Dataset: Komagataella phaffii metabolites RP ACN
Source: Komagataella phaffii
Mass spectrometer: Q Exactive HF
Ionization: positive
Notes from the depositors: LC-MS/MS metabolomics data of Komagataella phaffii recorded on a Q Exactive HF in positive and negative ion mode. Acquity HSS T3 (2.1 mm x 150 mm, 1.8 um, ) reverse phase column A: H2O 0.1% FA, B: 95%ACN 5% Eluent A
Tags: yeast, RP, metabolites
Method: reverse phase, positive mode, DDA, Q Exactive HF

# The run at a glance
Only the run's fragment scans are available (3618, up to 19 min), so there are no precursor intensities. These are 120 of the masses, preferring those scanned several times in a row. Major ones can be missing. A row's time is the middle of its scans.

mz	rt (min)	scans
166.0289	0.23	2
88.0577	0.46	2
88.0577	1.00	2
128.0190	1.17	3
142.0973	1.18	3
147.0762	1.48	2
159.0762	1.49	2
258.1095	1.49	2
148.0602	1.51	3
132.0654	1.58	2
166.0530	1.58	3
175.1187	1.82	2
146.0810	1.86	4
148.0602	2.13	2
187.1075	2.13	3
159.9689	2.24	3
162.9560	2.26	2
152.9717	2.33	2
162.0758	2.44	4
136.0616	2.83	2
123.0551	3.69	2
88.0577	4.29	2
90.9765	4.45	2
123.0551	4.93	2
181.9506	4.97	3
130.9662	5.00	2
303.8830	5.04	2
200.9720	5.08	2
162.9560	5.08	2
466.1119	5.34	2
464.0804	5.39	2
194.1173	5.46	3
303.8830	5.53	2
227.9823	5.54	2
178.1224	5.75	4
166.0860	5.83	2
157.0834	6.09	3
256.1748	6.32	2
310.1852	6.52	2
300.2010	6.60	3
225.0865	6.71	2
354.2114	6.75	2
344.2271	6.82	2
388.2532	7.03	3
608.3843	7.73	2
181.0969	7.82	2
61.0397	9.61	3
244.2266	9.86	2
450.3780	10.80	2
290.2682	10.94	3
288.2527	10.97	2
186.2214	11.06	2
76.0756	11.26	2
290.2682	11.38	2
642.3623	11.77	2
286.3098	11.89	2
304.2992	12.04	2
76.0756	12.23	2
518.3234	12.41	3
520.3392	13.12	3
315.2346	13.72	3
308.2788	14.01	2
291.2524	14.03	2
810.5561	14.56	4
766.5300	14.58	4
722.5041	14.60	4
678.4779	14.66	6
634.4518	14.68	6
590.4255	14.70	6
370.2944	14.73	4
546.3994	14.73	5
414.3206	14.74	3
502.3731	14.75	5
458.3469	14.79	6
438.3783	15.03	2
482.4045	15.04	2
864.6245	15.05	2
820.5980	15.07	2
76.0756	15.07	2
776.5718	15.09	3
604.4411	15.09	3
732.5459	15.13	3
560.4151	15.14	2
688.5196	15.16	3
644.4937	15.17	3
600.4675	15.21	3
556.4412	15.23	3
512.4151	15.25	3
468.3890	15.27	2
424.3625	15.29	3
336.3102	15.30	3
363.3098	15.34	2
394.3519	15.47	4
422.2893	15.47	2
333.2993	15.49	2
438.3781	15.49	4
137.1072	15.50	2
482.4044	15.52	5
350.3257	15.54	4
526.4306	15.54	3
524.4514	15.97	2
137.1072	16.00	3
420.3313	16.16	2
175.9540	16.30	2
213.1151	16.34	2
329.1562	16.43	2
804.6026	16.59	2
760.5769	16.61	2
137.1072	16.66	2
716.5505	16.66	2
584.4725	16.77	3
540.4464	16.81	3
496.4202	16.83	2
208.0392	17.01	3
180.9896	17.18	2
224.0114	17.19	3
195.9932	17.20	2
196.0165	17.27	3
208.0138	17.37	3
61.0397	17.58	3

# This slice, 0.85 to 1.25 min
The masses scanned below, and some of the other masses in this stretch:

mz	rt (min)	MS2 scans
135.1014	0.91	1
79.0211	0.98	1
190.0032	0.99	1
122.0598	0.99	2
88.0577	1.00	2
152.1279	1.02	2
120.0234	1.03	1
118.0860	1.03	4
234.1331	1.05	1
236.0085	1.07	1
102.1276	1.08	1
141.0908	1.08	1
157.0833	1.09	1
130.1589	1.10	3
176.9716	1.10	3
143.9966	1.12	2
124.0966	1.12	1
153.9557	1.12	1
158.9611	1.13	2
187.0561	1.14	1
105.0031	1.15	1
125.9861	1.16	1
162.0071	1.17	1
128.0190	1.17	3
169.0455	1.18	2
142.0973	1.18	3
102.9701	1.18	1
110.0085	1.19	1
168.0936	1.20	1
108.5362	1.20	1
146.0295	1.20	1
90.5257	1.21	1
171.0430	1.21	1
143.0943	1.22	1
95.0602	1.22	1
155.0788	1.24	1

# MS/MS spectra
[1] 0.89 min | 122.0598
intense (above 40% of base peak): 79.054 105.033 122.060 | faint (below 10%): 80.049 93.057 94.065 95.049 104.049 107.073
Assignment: Assigned product ions: 105.033 C7H5O+, 94.065 C6H8N+, 80.049 C5H6N+, 79.054 C6H7+. Ion formula C7H8NO+; adduct and structure open. Confidence 1.00.

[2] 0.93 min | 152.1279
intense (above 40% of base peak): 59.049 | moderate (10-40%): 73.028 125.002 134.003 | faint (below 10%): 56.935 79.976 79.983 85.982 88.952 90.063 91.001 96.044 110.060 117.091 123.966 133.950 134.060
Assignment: Fragments: 117.091 C6H13O2+, 73.028 C3H5O2+, 59.049 C3H7O+. C6H18NO3+; most likely C6H14O3 as [M+NH4]+. No structure assigned. Confidence 0.91. Class: Organooxygen compounds.
Possible structures for C6H14O3 [M+NH4]+ (probability):
- 1,1'-oxydi-2-propanol, CC(O)COCC(C)O, p=0.07
- Diglyme, COCCOCCOC, p=0.04
- not listed, p=0.89

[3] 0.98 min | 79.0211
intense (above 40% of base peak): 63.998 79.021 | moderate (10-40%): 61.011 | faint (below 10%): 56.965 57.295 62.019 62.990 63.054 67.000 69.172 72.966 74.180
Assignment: Neutral losses: H2O to 61.011. [M+H]+ of C2H6OS; probably Dimethyl sulfoxide, C[S+](C)[O-] or a near isomer. Confidence 0.78.
Possible structures for C2H6OS [M+H]+ (probability):
- Dimethyl sulfoxide, C[S+](C)[O-], p=0.39
- not listed, p=0.61

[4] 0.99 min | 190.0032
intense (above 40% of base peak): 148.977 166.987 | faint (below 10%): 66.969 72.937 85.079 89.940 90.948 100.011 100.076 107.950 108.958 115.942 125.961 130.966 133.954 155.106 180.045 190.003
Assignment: Likely inorganic or metal-containing ion. Confidence 0.80.

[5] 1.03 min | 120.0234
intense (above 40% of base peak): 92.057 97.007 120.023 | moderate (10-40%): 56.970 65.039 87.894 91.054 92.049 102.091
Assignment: Formula: undetermined. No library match.

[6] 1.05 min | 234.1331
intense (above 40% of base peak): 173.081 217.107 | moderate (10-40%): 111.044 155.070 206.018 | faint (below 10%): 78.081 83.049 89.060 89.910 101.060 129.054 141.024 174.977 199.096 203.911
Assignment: Ion formula C10H20NO5+; adduct and structure open. Confidence 1.00.

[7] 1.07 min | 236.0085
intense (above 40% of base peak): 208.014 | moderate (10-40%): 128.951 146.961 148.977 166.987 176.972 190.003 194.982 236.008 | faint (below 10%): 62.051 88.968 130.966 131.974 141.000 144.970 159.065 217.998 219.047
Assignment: Likely inorganic or metal-containing ion. Confidence 0.80.

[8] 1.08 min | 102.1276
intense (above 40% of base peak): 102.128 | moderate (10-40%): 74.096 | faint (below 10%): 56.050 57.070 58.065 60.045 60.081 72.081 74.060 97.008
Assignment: Neutral losses: C2H4 to 74.096. C6H16N+; most likely C6H15N as [M+H]+. No structure assigned. Confidence 0.89. Class: Organonitrogen compounds.
Possible structures for C6H15N [M+H]+ (probability):
- Triethylamine, CCN(CC)CC, p=0.44
- not listed, p=0.56

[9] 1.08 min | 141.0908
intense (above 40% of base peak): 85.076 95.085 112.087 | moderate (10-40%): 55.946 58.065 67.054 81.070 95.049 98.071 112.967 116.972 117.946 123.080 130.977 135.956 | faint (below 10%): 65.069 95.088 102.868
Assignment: Neutral losses: H2O to 123.080, CH2O2 to 95.085, C2H6O to 95.049, C2H4O2 to 81.070. C8H13O2+; most likely C8H12O2 as [M+H]+. No structure assigned.

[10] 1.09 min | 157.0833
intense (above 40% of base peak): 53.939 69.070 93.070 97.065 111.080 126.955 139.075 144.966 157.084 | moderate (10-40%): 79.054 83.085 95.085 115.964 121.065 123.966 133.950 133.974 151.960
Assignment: Ion formula probably C6H14NaO3+. Another ion of the same compound would help confirm this. Much of the strong signal is not assigned to this ion.

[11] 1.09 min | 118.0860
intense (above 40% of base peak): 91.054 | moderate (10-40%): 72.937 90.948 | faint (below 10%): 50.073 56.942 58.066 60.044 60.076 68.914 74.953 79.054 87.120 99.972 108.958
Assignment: Ion formula probably C5H12NO2+. Much of the strong signal is not assigned to this ion.

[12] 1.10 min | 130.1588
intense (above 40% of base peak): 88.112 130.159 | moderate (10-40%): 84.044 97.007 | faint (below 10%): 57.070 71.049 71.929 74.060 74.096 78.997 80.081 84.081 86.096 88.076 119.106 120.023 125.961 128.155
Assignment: Ion formula C8H20N+; adduct and structure open. Confidence 0.97. Class: Organonitrogen compounds.

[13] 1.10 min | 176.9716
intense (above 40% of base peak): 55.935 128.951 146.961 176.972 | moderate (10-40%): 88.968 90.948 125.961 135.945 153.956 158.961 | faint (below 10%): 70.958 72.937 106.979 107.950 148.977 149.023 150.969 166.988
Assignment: Likely inorganic or metal-containing ion. Confidence 0.80.

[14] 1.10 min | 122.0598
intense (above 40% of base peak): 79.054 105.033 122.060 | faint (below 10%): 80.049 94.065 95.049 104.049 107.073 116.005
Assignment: Ion formula C7H8NO+; adduct and structure open. Confidence 1.00.

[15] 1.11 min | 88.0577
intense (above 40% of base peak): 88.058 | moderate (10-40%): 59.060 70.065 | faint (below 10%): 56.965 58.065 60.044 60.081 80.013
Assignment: Formula: undetermined. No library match.

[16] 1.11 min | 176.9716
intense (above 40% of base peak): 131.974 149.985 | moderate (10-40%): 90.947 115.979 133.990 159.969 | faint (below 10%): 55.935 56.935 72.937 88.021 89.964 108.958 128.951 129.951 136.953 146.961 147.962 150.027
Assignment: Likely inorganic or metal-containing ion. Confidence 0.80.

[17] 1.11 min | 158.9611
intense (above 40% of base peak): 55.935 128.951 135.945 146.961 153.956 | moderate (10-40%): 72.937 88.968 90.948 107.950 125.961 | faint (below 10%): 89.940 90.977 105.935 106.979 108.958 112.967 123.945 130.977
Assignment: Likely inorganic or metal-containing ion. Confidence 0.80.

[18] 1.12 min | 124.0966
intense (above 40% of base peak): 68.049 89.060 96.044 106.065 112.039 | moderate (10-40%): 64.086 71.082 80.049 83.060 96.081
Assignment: Neutral losses: H2O + NH3 to 89.060. Formula: undetermined. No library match.

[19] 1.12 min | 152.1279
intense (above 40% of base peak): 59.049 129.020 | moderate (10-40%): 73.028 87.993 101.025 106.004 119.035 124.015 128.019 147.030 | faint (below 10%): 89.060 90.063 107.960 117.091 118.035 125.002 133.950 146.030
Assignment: Ion formula probably C6H18NO3+. Much of the strong signal is not assigned to this ion.

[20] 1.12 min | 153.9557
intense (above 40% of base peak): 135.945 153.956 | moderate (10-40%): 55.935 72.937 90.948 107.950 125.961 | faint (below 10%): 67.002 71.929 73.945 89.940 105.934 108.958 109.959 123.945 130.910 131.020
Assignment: Likely iron adduct ion: FeC2H5NO2Na+. Confidence 0.97.

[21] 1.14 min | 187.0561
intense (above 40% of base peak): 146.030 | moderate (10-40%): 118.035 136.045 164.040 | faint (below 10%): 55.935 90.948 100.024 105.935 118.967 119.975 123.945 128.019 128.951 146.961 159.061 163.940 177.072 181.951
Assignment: Likely magnesium adduct ion: MgC5H11N2O4+. Confidence 0.79.

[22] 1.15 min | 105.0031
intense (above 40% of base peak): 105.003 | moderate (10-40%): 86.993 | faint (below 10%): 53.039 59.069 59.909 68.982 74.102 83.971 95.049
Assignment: Neutral losses: H2O to 86.993, 2 H2O to 68.982. Formula: undetermined. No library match.

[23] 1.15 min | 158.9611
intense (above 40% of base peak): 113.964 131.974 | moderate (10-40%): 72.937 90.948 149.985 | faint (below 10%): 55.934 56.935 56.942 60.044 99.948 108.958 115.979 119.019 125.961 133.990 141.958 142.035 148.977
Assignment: Likely inorganic or metal-containing ion. Confidence 0.80.

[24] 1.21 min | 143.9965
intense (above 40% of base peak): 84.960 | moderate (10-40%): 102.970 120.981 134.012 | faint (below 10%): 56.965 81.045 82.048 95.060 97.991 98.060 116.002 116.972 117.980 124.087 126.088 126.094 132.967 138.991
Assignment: Likely inorganic or metal-containing ion. Confidence 0.80.

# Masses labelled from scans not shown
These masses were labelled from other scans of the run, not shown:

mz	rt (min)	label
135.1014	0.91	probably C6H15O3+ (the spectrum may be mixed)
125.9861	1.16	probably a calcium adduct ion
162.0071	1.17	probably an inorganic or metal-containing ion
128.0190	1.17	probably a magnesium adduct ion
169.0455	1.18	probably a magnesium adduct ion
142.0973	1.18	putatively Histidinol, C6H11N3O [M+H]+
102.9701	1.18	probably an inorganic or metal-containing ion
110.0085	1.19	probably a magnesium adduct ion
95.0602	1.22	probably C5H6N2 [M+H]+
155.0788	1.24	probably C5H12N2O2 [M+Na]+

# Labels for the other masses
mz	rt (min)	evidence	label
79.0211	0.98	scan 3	likely Dimethyl sulfoxide or an isomer, C2H6OS [M+H]+, usually a lab contaminant
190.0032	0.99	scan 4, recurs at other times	probably an inorganic or metal-containing ion (perhaps background, or a peak's tail)
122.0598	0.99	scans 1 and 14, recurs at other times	C7H8NO+ (perhaps background, or a peak's tail)
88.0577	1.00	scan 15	unlabelled
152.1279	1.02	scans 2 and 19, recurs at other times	probably C6H14O3 [M+NH4]+ (perhaps background, or a peak's tail)
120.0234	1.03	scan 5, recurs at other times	unlabelled (perhaps background, or a peak's tail)
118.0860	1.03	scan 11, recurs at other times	tentatively C5H12NO2+ (the spectrum may be mixed) (perhaps background, or a peak's tail)
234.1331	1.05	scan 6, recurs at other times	C10H20NO5+ (perhaps background, or a peak's tail)
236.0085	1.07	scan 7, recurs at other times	probably an inorganic or metal-containing ion (perhaps background, or a peak's tail)
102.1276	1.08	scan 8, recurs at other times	probably C6H15N [M+H]+ (perhaps background, or a peak's tail)
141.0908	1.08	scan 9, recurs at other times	probably C8H12O2 [M+H]+ (perhaps background, or a peak's tail)
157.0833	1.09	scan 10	tentatively C6H14NaO3+ (the spectrum may be mixed)
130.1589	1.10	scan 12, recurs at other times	C8H20N+ (perhaps background, or a peak's tail)
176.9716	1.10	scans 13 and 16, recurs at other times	probably an inorganic or metal-containing ion (perhaps background, or a peak's tail)
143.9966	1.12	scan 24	probably an inorganic or metal-containing ion
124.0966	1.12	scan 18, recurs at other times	unlabelled (perhaps background, or a peak's tail)
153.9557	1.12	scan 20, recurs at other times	probably an iron adduct ion (perhaps background, or a peak's tail)
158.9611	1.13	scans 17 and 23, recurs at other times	probably an inorganic or metal-containing ion (perhaps background, or a peak's tail)
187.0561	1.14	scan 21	probably a magnesium adduct ion
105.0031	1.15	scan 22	unlabelled
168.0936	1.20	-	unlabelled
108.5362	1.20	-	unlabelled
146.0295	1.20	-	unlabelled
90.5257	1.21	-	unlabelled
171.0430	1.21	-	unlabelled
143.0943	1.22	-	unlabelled